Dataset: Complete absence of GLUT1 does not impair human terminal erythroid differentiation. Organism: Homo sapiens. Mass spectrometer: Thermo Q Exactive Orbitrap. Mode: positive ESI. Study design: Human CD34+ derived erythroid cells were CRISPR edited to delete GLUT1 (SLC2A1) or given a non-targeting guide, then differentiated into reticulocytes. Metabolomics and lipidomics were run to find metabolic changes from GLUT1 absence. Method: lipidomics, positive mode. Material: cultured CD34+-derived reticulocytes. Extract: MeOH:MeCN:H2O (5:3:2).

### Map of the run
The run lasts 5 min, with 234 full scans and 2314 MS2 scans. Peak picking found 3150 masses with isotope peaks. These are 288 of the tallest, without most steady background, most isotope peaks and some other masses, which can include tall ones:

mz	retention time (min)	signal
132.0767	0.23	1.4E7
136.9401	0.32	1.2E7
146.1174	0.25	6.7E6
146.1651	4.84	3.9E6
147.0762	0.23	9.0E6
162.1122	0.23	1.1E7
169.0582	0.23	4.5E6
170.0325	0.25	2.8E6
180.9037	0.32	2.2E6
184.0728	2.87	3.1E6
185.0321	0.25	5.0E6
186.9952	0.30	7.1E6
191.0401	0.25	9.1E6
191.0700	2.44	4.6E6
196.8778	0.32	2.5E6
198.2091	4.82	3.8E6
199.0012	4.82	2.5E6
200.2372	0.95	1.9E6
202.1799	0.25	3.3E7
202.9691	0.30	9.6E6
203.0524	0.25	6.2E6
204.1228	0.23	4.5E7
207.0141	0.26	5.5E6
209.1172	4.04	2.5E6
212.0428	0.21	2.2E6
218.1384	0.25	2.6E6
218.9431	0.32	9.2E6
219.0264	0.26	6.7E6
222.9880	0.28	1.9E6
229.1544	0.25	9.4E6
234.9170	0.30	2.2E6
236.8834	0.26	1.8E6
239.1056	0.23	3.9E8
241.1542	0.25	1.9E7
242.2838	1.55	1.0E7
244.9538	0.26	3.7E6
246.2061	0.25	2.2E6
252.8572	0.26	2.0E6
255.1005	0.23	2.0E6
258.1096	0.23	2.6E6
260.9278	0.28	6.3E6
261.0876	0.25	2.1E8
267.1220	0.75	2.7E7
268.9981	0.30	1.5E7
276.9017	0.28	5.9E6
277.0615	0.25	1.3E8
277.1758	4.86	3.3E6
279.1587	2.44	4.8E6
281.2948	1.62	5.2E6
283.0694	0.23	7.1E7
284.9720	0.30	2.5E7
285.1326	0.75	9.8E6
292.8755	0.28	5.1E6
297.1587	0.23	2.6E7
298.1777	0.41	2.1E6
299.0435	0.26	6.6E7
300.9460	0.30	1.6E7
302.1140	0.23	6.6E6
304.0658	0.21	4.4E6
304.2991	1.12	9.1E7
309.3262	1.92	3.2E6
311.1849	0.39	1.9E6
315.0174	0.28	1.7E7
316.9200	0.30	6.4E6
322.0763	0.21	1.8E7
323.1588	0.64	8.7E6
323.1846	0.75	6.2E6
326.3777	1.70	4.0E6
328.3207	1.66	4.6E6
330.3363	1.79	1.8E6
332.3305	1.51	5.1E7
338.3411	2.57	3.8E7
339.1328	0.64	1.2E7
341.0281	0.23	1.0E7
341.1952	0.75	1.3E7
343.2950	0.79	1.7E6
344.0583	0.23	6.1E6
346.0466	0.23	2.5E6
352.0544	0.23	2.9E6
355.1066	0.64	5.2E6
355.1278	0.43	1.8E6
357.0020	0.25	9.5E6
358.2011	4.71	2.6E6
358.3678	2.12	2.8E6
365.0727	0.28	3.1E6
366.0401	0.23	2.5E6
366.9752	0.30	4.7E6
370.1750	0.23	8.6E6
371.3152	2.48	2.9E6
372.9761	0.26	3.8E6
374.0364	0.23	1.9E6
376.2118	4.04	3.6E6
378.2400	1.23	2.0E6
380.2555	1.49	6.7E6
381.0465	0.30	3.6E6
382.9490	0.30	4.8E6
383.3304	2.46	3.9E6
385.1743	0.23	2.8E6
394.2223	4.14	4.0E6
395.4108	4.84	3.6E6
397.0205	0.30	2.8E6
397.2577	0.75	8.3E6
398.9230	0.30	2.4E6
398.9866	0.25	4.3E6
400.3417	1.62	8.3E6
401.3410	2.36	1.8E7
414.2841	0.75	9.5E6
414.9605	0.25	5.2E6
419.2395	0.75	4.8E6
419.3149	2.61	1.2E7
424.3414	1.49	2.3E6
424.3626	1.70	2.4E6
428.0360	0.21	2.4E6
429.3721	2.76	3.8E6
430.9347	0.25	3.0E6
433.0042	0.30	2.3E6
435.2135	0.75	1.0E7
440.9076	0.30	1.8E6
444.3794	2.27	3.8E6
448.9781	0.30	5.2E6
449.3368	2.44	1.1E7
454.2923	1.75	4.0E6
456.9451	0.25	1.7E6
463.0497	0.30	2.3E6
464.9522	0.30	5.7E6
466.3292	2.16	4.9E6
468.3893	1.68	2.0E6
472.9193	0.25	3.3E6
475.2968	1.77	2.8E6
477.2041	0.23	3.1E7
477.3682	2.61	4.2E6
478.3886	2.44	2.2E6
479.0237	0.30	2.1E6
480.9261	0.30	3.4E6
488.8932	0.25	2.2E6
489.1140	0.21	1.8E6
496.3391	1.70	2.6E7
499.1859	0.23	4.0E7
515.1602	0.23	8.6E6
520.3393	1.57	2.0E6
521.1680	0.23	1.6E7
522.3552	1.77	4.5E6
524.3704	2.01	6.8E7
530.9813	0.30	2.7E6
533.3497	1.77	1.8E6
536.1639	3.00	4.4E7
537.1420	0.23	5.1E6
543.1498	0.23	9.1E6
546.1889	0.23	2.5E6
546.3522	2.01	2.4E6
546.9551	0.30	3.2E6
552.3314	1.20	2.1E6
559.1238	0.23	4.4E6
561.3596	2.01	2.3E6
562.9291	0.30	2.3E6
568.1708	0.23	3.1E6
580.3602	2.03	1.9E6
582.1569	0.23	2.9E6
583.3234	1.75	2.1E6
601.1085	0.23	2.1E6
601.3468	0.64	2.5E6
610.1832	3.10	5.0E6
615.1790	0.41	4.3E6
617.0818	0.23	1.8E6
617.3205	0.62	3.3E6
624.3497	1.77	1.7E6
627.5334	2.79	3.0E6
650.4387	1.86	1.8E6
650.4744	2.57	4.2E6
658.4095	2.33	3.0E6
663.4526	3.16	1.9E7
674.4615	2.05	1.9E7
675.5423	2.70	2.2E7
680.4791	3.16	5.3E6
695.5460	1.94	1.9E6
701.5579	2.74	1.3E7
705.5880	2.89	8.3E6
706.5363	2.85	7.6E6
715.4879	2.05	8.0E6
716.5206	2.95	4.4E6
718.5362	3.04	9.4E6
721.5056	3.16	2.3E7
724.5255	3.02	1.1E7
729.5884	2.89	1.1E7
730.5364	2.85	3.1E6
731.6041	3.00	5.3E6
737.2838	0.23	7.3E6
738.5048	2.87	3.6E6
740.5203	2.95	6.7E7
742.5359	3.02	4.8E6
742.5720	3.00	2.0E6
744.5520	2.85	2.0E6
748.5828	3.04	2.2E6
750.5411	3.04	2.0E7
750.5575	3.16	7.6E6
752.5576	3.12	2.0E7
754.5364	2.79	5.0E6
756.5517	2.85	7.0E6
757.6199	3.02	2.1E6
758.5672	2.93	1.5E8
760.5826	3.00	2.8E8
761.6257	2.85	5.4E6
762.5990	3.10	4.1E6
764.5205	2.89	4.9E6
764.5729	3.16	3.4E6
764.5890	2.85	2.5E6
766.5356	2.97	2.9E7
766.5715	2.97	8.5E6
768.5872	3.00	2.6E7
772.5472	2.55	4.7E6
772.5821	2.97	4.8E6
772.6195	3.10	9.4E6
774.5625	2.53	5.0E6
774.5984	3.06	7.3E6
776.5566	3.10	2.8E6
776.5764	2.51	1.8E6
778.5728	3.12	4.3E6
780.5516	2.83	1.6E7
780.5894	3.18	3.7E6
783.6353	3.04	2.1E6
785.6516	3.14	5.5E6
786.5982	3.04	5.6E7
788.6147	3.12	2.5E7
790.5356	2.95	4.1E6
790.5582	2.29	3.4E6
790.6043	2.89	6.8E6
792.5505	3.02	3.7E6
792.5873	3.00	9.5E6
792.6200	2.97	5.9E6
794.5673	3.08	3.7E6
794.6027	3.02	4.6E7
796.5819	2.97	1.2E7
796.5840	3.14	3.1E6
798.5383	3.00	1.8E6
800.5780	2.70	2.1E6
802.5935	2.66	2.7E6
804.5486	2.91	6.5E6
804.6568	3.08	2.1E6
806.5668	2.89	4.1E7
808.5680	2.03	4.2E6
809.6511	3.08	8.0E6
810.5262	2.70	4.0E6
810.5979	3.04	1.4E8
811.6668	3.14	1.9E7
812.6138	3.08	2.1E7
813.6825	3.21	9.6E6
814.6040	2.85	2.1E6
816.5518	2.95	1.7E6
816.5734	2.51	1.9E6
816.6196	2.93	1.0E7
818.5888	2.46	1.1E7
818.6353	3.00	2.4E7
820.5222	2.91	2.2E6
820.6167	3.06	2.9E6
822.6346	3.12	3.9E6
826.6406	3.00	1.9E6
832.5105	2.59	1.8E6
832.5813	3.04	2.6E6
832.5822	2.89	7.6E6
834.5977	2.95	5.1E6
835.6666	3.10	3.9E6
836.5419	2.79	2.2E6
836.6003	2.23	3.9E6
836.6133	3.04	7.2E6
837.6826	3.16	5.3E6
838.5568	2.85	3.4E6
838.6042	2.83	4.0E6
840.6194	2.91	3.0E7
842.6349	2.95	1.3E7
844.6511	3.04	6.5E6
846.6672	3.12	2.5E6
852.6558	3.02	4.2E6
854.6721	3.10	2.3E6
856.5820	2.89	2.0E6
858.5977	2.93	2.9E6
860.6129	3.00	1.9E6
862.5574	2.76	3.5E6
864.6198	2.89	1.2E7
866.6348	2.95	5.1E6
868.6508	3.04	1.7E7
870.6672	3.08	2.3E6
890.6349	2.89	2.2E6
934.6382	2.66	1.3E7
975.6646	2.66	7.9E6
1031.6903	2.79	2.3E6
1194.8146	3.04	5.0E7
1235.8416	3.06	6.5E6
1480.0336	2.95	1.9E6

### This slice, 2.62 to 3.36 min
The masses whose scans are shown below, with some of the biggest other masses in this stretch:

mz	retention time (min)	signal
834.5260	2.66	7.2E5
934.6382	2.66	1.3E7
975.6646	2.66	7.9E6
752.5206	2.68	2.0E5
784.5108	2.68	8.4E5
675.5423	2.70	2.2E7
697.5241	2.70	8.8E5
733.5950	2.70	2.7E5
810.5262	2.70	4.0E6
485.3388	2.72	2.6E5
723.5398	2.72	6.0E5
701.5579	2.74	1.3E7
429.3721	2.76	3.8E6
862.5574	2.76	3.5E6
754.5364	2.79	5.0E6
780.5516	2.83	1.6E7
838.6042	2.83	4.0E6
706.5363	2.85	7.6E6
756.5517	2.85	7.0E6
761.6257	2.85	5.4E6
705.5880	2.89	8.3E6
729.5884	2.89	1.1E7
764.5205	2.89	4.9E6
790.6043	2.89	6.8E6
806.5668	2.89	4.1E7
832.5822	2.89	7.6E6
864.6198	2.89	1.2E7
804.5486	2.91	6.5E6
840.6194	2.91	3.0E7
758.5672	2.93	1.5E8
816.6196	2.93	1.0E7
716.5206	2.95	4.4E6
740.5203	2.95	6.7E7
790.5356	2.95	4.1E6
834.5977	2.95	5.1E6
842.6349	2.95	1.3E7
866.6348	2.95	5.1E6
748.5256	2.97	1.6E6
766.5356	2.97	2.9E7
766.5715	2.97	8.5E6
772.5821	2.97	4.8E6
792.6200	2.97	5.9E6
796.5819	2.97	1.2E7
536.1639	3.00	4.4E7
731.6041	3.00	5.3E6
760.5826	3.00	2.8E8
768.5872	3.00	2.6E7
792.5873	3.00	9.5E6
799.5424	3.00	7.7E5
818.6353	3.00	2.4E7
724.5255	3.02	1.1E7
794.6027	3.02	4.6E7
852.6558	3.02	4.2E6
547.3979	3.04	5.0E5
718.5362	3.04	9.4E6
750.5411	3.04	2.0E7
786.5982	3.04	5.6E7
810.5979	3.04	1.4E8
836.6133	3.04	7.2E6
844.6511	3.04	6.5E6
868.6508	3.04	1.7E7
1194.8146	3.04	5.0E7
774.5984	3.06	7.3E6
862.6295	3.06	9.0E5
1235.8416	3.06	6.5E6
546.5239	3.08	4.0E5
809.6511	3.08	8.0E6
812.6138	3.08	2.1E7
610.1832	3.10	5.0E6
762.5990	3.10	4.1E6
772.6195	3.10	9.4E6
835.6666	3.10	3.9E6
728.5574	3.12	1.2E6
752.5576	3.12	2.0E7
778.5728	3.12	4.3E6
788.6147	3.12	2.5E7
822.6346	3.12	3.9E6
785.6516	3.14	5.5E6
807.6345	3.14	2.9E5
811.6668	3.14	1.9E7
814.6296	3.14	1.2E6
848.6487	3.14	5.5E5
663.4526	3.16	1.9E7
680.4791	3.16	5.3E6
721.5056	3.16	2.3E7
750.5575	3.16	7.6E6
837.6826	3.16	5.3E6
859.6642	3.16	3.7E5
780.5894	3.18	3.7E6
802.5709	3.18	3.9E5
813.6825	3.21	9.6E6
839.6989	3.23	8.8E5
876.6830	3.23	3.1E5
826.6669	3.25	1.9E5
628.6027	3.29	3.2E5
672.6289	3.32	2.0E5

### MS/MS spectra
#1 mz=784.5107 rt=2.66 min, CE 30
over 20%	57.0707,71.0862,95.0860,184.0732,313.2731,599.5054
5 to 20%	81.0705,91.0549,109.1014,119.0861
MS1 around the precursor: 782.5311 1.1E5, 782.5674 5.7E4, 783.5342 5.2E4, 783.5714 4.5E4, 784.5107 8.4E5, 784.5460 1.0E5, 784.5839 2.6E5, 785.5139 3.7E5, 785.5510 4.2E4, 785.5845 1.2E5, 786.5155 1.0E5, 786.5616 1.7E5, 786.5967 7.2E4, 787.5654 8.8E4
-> Fragments are those of a phosphatidylserine. Mass fits PS 36:4, C42H74NO10P, as [M+H]+.
Fragment ions: m/z 599.5054 C39H67O4+; m/z 119.0861 C9H11+; m/z 109.1014 C8H13+; m/z 95.0860 C7H11+; m/z 91.0549 C7H7+; m/z 81.0705 C6H9+; m/z 71.0862 C5H11+; m/z 57.0707 C4H9+

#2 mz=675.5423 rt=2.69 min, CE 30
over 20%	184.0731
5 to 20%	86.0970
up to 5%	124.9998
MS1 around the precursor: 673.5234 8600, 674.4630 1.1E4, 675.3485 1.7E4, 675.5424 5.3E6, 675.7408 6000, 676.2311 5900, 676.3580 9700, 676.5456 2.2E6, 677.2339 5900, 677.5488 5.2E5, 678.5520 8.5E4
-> Lipid: SM 32:1;O2 (C37H75N2O6P, [M+H]+).
Fragment ions: m/z 184.0731 C5H15NO4P+; m/z 86.0970 C5H12N+

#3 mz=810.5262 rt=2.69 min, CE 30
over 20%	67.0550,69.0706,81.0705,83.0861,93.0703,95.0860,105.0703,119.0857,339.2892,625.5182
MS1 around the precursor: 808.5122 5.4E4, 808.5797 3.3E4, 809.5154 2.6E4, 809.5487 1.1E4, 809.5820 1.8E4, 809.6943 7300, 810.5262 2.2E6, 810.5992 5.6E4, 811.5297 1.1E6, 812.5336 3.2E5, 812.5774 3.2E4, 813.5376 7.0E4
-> Level 3: PS 38:5 | C44H76NO10P | [M+H]+.
Fragment ions: m/z 339.2892 C21H39O3+; m/z 119.0857 C9H11+; m/z 105.0703 C8H9+; m/z 95.0860 C7H11+; m/z 93.0703 C7H9+; m/z 83.0861 C6H11+; m/z 81.0705 C6H9+; m/z 69.0706 C5H9+; m/z 67.0550 C5H7+

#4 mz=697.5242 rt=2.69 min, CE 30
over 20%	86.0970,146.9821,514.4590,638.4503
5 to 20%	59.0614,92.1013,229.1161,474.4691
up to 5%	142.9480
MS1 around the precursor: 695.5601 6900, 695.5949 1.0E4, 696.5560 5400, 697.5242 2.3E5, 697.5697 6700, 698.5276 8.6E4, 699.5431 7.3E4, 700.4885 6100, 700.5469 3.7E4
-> Comes out with scan 2, and the two masses fit one molecule, C37H75N2O6P, as [M+H]+ there and [M+Na]+ here. [M+Na]+ of SM 32:1;O2, C37H75N2O6P. (p = 0.96).
Fragment ions: m/z 514.4590 C32H61NNaO2+; m/z 474.4691 C32H60NO+; m/z 146.9821 C2H5NaO4P+; m/z 86.0970 C5H12N+; m/z 59.0614 C2H7N2+

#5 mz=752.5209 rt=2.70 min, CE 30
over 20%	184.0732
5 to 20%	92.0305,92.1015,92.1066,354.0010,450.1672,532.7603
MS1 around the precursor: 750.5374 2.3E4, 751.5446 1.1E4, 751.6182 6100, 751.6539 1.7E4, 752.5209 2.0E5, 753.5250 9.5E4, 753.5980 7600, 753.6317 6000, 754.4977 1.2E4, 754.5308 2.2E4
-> Ion formula C40H76NNaO8P+; adduct and structure open. (p = 0.90) Likely class: Glycerophospholipids. This ion alone may not settle the call.

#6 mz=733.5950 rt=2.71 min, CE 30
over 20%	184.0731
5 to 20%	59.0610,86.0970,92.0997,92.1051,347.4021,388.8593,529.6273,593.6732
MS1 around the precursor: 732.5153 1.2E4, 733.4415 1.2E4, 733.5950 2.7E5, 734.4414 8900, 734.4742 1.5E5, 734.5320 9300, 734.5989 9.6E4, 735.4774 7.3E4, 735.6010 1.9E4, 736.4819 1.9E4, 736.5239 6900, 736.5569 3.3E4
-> Small ions: 86.0970 C5H12N+, 59.0610 C2H7N2+. No confident formula. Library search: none.

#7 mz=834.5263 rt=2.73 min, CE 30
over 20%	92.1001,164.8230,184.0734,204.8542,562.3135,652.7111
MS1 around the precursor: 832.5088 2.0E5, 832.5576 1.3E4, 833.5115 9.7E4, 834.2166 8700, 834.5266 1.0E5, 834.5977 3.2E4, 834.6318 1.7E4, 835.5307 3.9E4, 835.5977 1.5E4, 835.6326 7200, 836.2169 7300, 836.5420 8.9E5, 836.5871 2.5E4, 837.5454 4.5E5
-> Best ion formula, uncertain: C46H77NO10P+. (p = 0.57).
Fragment ions: m/z 562.3135 C27H49NO9P+; m/z 184.0734 C5H15NO4P+
Structure candidates for C46H76NO10P [M+H]+, most likely first: CCC=CCC=CCC(O)C=CC=CCC=CCCCC(=O)OCC(COP(=O)([O-])OCC[N+](C)(C)C)OC(=O)CCCCCCCCc1oc(CCC)c(C)c1C (14%); not listed (86%)

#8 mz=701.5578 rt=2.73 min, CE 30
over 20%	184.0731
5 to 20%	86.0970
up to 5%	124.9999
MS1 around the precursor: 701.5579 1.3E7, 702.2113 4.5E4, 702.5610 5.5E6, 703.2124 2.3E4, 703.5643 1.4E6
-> Level 3: SM 34:2;O2 | C39H77N2O6P | [M+H]+.
Fragment ions: m/z 184.0731 C5H15NO4P+; m/z 86.0970 C5H12N+

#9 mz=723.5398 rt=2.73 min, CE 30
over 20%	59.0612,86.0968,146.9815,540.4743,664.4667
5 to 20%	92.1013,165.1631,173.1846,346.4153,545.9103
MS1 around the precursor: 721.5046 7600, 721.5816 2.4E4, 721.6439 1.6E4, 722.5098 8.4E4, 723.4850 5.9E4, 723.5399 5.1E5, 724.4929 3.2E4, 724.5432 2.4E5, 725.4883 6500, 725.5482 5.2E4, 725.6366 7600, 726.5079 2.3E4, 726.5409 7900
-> Appears at about the same time as scan 8, and together they fit one molecule, C39H77N2O6P, as [M+H]+ there and [M+Na]+ here. [M+Na]+ of SM 34:2;O2, C39H77N2O6P. (p = 0.94).
Fragment ions: m/z 664.4667 C36H68NNaO6P+; m/z 540.4743 C34H63NNaO2+; m/z 86.0968 C5H12N+; m/z 59.0612 C2H7N2+

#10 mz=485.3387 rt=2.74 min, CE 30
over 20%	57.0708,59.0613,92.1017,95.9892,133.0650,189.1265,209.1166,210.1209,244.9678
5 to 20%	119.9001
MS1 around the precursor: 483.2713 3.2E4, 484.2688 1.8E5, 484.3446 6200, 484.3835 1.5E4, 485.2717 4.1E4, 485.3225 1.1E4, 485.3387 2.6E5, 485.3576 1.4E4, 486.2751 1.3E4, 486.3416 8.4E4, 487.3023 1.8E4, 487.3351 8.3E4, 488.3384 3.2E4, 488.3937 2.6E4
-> Small ions: 59.0613 C2H7N2+, 57.0708 C4H9+. No confident formula. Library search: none.

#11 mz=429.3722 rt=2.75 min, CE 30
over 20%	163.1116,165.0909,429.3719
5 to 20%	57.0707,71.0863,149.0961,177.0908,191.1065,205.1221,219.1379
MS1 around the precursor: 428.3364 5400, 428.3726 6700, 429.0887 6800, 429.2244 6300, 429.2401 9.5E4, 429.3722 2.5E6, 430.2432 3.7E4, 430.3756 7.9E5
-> Ion formula C29H49O2+; adduct and structure open. (p = 0.99). Likely class: Prenol lipids.
Fragment ions: m/z 429.3719 precursor; m/z 219.1379 C14H19O2+; m/z 205.1221 C13H17O2+; m/z 191.1065 C12H15O2+; m/z 177.0908 C11H13O2+; m/z 165.0909 C10H13O2+; m/z 163.1116 C11H15O+; m/z 149.0961 C10H13O+; m/z 71.0863 C5H11+; m/z 57.0707 C4H9+

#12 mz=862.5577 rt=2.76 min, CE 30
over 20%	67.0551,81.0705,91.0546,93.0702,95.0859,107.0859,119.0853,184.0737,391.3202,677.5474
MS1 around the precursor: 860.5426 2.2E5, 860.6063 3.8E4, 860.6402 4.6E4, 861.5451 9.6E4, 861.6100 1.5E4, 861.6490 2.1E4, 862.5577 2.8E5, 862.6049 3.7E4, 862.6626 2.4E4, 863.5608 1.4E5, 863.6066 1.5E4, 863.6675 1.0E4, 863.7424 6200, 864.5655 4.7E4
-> PS 42:7, C48H80NO10P, [M+H]+; phosphatidylserine by its class-specific fragments. Only the total of carbons and double bonds is known.
Fragment ions: m/z 391.3202 C25H43O3+; m/z 119.0853 C9H11+; m/z 107.0859 C8H11+; m/z 95.0859 C7H11+; m/z 93.0702 C7H9+; m/z 91.0546 C7H7+; m/z 81.0705 C6H9+; m/z 67.0551 C5H7+

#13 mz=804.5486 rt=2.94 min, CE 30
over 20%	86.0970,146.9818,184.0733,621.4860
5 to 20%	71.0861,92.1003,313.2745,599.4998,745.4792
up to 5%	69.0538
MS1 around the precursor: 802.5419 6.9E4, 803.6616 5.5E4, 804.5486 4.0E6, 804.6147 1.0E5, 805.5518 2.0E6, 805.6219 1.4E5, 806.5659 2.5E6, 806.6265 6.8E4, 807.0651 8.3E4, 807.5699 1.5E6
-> Probably PC 38:7, C46H78NO8P, as [M+H]+. (p = 0.89).
Fragment ions: m/z 745.4792 C43H70O8P+; m/z 621.4860 C34H70O7P+; m/z 313.2745 C19H37O3+; m/z 184.0733 C5H15NO4P+; m/z 86.0970 C5H12N+; m/z 71.0861 C5H11+

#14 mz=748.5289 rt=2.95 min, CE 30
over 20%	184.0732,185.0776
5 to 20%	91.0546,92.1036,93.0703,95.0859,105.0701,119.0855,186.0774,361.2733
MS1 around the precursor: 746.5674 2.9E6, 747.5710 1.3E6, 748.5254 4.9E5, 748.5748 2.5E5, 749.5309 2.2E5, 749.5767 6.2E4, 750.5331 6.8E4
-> Best ion formula, uncertain: C43H75NO7P+. (p = 0.90). Likely class: Glycerophospholipids.
Fragment ions: m/z 361.2733 C23H37O3+; m/z 184.0732 C5H15NO4P+; m/z 119.0855 C9H11+; m/z 105.0701 C8H9+; m/z 95.0859 C7H11+; m/z 93.0703 C7H9+; m/z 91.0546 C7H7+

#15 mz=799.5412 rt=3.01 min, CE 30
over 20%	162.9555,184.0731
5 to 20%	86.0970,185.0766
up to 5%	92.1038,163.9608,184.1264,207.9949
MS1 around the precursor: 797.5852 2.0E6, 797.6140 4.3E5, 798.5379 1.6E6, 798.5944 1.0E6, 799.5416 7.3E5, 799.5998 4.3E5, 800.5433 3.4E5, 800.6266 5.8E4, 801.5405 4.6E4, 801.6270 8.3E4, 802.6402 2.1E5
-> A weak lead: PC O-34:2;O, C42H82NO8P, [M+K]+. The selected precursor is its M+1 isotope peak. (p = 0.61)

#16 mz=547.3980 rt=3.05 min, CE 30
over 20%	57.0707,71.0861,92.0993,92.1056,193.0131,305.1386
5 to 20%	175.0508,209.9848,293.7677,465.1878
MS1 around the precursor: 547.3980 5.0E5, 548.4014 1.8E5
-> Likely formula C33H54O6 ([M+H]+, ion C33H55O6+). (p = 0.94). Likely class: Benzene and substituted derivatives.
Fragment ions: m/z 305.1386 C17H21O5+; m/z 193.0131 C9H5O5+; m/z 71.0861 C5H11+; m/z 57.0707 C4H9+

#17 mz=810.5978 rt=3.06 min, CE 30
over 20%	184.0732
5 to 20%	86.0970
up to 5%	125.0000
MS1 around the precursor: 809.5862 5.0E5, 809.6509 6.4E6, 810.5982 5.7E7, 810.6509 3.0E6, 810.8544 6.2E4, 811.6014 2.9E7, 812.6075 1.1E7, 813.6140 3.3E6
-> Likely formula C46H84NO8P ([M+H]+, ion C46H85NO8P+). (p = 0.93). Likely class: Glycerophospholipids.
Fragment ions: m/z 184.0732 C5H15NO4P+; m/z 86.0970 C5H12N+

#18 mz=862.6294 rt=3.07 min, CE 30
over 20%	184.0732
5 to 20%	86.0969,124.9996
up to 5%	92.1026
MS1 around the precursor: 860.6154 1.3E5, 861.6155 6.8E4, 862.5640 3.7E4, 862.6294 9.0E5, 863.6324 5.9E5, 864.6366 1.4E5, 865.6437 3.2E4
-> Level 3: PC 42:6 | C50H88NO8P | [M+H]+. Sum composition; the individual chains are not resolved.
Fragment ions: m/z 184.0732 C5H15NO4P+; m/z 124.9996 C2H6O4P+; m/z 86.0969 C5H12N+

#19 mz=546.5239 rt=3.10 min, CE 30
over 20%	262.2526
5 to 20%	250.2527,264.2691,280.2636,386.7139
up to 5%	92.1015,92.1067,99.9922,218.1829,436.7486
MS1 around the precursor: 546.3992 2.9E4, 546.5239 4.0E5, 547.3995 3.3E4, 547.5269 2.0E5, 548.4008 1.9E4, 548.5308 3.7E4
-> A weak lead: Cer 36:2;O2, C36H69NO3, [M+H-H2O]+. (p = 0.62).
Fragment ions: m/z 280.2636 C18H34NO+; m/z 264.2691 C18H34N+; m/z 262.2526 C18H32N+; m/z 250.2527 C17H32N+

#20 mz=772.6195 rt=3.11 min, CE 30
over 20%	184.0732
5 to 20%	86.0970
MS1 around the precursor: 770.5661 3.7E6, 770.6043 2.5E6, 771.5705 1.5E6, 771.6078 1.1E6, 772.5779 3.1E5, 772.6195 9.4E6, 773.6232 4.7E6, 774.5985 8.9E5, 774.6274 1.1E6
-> [M+H]+ of PC O-36:2, C44H86NO7P (rule-based lipid annotation).
Fragment ions: m/z 184.0732 C5H15NO4P+; m/z 86.0970 C5H12N+

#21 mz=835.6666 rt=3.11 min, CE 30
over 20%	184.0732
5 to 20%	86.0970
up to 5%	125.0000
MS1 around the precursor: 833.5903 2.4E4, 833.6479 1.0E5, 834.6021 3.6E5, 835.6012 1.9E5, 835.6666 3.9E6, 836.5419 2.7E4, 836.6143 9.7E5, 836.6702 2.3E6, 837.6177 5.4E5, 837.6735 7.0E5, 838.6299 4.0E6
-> Ion formula C47H93N2NaO6P+; adduct and structure open. (p = 0.94). Likely class: Sphingolipids. This ion alone may not settle the call.
Fragment ions: m/z 86.0970 C5H12N+

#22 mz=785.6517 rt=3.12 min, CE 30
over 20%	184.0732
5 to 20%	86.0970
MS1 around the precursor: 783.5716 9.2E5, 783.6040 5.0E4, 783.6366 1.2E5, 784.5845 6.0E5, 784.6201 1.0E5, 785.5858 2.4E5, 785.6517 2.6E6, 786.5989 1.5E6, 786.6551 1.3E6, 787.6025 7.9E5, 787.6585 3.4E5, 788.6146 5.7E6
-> SM 40:2;O2, C45H89N2O6P, [M+H]+; sphingomyelin by its class-specific fragments. Sum composition; the individual chains are not resolved.
Fragment ions: m/z 184.0732 C5H15NO4P+; m/z 86.0970 C5H12N+

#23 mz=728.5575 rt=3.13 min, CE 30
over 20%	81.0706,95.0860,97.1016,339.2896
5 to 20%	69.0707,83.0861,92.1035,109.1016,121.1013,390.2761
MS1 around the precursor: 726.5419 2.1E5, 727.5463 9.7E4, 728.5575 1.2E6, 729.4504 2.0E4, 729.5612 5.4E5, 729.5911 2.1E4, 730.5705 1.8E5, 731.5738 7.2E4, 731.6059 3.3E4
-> Ion formula C41H79NO7P+; adduct and structure open. (p = 1.00). Likely class: Glycerophospholipids.
Fragment ions: m/z 390.2761 C20H41NO4P+; m/z 339.2896 C21H39O3+; m/z 121.1013 C9H13+; m/z 109.1016 C8H13+; m/z 97.1016 C7H13+; m/z 95.0860 C7H11+; m/z 83.0861 C6H11+; m/z 81.0706 C6H9+; m/z 69.0707 C5H9+

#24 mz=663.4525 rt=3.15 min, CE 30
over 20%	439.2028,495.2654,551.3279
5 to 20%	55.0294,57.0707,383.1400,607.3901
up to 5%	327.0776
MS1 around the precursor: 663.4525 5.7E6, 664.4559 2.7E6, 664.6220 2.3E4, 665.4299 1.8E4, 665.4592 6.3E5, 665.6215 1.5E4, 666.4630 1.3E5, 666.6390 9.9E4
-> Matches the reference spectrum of Tris(2,4-di-tert-butylphenyl)phosphate. Formula C42H63O4P, ion [M+H]+, structure CC(C)(C)c1ccc(OP(=O)(Oc2ccc(C(C)(C)C)cc2C(C)(C)C)Oc2ccc(C(C)(C)C)cc2C(C)(C)C)c(C(C)(C)C)c1. Class: Organic phosphoric acids and derivatives.
Fragment ions: m/z 607.3901 C38H56O4P+; m/z 551.3279 C34H48O4P+; m/z 495.2654 C30H40O4P+; m/z 439.2028 C26H32O4P+

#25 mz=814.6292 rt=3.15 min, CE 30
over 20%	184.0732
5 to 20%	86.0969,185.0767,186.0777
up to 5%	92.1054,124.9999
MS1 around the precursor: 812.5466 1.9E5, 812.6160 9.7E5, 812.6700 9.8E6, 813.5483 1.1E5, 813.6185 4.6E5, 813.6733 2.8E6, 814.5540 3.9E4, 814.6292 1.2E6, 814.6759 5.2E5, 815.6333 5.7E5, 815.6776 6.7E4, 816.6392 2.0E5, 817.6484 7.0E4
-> phosphatidylcholine; PC 38:2; C46H88NO8P; [M+H]+. Sum composition; the individual chains are not resolved.
Fragment ions: m/z 184.0732 C5H15NO4P+; m/z 86.0969 C5H12N+

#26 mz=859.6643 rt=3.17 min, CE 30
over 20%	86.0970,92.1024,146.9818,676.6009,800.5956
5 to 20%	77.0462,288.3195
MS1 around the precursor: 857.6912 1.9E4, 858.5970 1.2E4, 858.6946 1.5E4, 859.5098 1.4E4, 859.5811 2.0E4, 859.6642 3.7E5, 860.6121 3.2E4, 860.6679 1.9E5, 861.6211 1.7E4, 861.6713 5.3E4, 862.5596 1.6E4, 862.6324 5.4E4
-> Likely formula C49H93N2O6P ([M+Na]+, ion C49H93N2NaO6P+). (p = 0.82). Likely class: Sphingolipids.
Fragment ions: m/z 800.5956 C46H84NNaO6P+; m/z 146.9818 C2H5NaO4P+; m/z 86.0970 C5H12N+

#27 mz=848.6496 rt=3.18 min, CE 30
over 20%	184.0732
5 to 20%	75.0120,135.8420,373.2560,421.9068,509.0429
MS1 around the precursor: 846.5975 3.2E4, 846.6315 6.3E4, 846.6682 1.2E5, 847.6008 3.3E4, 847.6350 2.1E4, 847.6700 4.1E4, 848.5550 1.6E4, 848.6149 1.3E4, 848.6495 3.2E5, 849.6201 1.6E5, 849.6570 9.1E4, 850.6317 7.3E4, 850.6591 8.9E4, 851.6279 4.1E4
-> Best ion formula, uncertain: C48H92NNaO7P+. This ion alone may not settle the call. (p = 0.79)

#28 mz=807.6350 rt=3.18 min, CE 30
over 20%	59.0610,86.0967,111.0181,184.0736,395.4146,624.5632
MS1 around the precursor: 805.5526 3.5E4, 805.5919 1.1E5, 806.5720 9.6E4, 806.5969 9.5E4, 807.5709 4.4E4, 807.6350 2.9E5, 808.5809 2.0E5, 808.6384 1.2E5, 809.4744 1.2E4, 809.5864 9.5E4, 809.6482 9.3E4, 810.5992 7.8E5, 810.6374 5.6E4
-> Elutes with scan 22, and the two masses fit one molecule, C45H89N2O6P, as [M+H]+ there and [M+Na]+ here. So this ion is probably C45H89N2NaO6P+.
Fragment ions: m/z 86.0967 C5H12N+; m/z 59.0610 C2H7N2+

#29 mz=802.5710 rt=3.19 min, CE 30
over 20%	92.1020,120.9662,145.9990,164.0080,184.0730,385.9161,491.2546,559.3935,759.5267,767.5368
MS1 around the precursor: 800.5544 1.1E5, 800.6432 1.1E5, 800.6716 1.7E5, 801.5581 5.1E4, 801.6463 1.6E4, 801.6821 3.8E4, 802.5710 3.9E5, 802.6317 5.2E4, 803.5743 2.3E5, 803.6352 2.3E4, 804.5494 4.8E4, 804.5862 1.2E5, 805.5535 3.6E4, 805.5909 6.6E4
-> Ion formula C45H82NNaO7P+; adduct and structure open. (p = 0.94). Likely class: Glycerophospholipids. This ion alone may not settle the call.
Fragment ions: m/z 559.3935 C34H56O4P+; m/z 491.2546 C25H41NaO6P+; m/z 164.0080 C2H8NNaO4P+; m/z 145.9990 C2H6NNaO3P+

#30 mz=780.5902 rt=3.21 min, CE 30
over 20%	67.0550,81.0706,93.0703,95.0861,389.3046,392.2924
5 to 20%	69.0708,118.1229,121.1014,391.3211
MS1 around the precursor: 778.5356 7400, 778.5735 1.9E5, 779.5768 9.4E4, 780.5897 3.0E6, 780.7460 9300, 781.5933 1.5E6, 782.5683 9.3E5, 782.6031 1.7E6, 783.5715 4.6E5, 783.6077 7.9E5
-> Ion formula C45H83NO7P+; adduct and structure open. (p = 0.96). Likely class: Glycerophospholipids.
Fragment ions: m/z 392.2924 C20H43NO4P+; m/z 391.3211 C25H43O3+; m/z 389.3046 C25H41O3+; m/z 121.1014 C9H13+; m/z 118.1229 C6H16NO+; m/z 95.0861 C7H11+; m/z 93.0703 C7H9+; m/z 81.0706 C6H9+; m/z 69.0708 C5H9+; m/z 67.0550 C5H7+

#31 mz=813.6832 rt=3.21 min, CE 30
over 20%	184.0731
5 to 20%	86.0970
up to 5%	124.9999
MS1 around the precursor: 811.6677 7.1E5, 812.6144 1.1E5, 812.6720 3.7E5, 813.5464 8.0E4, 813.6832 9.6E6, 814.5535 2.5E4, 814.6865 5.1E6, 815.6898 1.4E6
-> Fragments are those of a sphingomyelin. Mass fits SM 42:2;O2, C47H93N2O6P, as [M+H]+.
Fragment ions: m/z 184.0731 C5H15NO4P+; m/z 86.0970 C5H12N+

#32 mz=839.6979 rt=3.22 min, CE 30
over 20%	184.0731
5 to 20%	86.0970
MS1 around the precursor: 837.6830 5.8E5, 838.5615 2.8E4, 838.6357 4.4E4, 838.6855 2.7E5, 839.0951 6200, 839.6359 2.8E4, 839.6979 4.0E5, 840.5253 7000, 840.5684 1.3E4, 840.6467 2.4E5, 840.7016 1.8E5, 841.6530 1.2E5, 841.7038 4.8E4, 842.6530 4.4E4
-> Level 3: SM 44:3;O2 | C49H95N2O6P | [M+H]+.
Fragment ions: m/z 184.0731 C5H15NO4P+; m/z 86.0970 C5H12N+

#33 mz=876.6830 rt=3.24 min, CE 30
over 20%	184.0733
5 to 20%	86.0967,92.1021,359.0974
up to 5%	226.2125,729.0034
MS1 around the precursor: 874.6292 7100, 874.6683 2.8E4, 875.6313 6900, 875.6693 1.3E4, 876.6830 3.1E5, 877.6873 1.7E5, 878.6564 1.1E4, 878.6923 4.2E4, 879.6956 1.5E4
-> ether phosphatidylcholine; PC O-44:6; C52H94NO7P; [M+H]+.
Fragment ions: m/z 184.0733 C5H15NO4P+; m/z 86.0967 C5H12N+

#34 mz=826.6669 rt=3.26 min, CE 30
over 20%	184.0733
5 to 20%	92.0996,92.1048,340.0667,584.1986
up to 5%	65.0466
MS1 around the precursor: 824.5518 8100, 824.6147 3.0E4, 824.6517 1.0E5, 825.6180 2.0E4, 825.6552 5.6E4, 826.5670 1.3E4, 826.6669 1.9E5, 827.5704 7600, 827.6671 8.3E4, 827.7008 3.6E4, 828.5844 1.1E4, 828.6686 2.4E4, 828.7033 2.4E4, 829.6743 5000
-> Level 3: PC O-40:3 | C48H92NO7P | [M+H]+.
Fragment ions: m/z 184.0733 C5H15NO4P+

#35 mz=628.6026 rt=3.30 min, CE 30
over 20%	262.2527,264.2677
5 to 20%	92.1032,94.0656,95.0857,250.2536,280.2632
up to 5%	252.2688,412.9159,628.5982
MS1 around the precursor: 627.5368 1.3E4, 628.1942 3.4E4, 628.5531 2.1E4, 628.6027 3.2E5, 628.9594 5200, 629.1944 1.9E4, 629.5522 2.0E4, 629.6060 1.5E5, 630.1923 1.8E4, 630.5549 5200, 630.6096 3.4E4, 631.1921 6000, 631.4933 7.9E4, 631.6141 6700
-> Ion formula C42H78NO2+; adduct and structure open. (p = 1.00).
Fragment ions: m/z 628.5982 precursor; m/z 280.2632 C18H34NO+; m/z 262.2527 C18H32N+; m/z 250.2536 C17H32N+; m/z 95.0857 C7H11+; m/z 94.0656 C6H8N+

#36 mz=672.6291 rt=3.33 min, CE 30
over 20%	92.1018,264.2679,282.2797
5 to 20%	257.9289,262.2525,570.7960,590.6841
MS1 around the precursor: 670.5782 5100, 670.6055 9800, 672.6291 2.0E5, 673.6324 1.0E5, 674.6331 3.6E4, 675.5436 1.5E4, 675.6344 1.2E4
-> Best ion formula, uncertain: C44H82NO3+.

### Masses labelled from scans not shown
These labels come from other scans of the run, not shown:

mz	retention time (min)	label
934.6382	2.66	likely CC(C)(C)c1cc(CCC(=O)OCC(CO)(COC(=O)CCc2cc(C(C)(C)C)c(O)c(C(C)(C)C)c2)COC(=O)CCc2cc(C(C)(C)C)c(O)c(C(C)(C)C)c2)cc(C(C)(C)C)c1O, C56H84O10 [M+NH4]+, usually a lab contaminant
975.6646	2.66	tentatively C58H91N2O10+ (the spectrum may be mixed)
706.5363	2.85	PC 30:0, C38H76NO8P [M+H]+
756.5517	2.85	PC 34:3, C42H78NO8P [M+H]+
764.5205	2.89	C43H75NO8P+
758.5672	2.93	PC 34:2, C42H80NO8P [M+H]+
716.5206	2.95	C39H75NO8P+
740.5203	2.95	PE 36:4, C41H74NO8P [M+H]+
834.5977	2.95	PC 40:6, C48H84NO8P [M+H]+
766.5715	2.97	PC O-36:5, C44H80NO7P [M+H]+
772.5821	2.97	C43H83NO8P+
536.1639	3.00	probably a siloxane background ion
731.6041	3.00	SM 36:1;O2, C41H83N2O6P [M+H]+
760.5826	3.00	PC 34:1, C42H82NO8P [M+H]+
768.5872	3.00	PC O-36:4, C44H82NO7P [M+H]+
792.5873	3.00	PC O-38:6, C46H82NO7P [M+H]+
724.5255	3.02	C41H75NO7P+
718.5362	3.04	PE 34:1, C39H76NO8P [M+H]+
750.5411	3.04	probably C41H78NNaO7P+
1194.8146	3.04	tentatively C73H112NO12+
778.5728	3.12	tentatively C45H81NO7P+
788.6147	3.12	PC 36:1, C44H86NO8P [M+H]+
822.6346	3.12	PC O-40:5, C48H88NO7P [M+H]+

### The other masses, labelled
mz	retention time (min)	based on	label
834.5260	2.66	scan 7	tentatively C46H77NO10P+
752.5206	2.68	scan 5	probably C40H76NNaO8P+
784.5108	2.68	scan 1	PS 36:4, C42H74NO10P [M+H]+
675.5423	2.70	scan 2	SM 32:1;O2, C37H75N2O6P [M+H]+
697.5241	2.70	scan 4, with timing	probably [M+Na]+ of the molecule that gives 675.5423 (SM 32:1;O2)
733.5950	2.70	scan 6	unlabelled
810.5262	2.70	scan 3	PS 38:5, C44H76NO10P [M+H]+
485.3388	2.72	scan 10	unlabelled
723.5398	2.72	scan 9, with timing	probably [M+Na]+ of the molecule that gives 701.5579 (SM 34:2;O2)
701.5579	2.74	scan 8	SM 34:2;O2, C39H77N2O6P [M+H]+
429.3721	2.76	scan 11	C29H49O2+
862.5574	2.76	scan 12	PS 42:7, C48H80NO10P [M+H]+
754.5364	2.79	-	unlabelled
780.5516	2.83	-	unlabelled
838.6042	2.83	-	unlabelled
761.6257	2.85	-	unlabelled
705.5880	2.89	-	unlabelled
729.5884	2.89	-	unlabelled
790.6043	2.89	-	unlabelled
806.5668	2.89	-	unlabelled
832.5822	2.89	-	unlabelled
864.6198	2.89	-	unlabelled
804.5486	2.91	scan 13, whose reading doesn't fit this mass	unlabelled
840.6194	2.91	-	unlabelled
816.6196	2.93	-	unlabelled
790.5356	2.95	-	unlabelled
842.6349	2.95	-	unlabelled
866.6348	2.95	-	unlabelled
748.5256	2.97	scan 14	tentatively C43H75NO7P+
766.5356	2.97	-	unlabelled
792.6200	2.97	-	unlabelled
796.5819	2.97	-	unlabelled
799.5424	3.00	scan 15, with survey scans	probably an isotope peak of 798.5383
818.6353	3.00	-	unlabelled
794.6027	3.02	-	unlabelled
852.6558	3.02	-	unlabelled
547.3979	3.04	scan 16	probably C33H54O6 [M+H]+
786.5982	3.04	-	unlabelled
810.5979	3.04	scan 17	probably C46H84NO8P [M+H]+
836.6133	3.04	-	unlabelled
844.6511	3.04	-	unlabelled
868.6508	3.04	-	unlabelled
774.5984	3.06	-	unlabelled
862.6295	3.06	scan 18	PC 42:6, C50H88NO8P [M+H]+
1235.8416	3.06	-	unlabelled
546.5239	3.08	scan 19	tentatively Cer 36:2;O2, C36H69NO3 [M+H-H2O]+
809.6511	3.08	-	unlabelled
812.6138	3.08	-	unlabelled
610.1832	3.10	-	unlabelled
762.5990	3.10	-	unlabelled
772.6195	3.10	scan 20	PC O-36:2, C44H86NO7P [M+H]+
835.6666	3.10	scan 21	probably C47H93N2NaO6P+
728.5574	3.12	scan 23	C41H79NO7P+
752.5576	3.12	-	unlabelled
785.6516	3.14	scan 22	SM 40:2;O2, C45H89N2O6P [M+H]+
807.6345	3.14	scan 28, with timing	probably [M+Na]+ of the molecule that gives 785.6516 (SM 40:2;O2)
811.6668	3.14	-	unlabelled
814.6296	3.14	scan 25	PC 38:2, C46H88NO8P [M+H]+
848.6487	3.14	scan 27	tentatively C48H92NNaO7P+
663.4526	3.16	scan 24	putatively Tris(2,4-di-tert-butylphenyl)phosphate, C42H63O4P [M+H]+, usually a lab contaminant
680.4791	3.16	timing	probably [M+NH4]+ of the molecule that gives 663.4526 (putatively Tris(2,4-di-tert-butylphenyl)phosphate), usually a lab contaminant
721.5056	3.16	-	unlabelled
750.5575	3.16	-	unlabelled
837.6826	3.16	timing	probably [M+H]+ of the molecule that gives 859.6642 (C49H93N2O6P)
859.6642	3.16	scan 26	probably C49H93N2O6P [M+Na]+
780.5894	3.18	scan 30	C45H83NO7P+
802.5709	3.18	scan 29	probably C45H82NNaO7P+
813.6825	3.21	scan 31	SM 42:2;O2, C47H93N2O6P [M+H]+
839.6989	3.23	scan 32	SM 44:3;O2, C49H95N2O6P [M+H]+
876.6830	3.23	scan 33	PC O-44:6, C52H94NO7P [M+H]+
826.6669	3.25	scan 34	PC O-40:3, C48H92NO7P [M+H]+
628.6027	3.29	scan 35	C42H78NO2+
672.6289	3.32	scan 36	tentatively C44H82NO3+

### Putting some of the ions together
- At 2.70 min, 2 masses probably come from one molecule, SM 32:1;O2 (C37H75N2O6P): 675.5423 [M+H]+ and 697.5241 [M+Na]+.
- At 2.74 min, 2 masses probably come from one molecule, SM 34:2;O2 (C39H77N2O6P): 701.5579 [M+H]+ and 723.5398 [M+Na]+.
- At 3.14 min, 2 masses probably come from one molecule, SM 40:2;O2 (C45H89N2O6P): 785.6516 [M+H]+ and 807.6345 [M+Na]+.
- At 3.16 min, 2 masses probably come from one molecule, putatively Tris(2,4-di-tert-butylphenyl)phosphate (C42H63O4P), usually a lab contaminant: 663.4526 [M+H]+ and 680.4791 [M+NH4]+.
- At 3.16 min, 2 masses probably come from one molecule, C49H93N2O6P: 859.6642 [M+Na]+ and 837.6826 [M+H]+.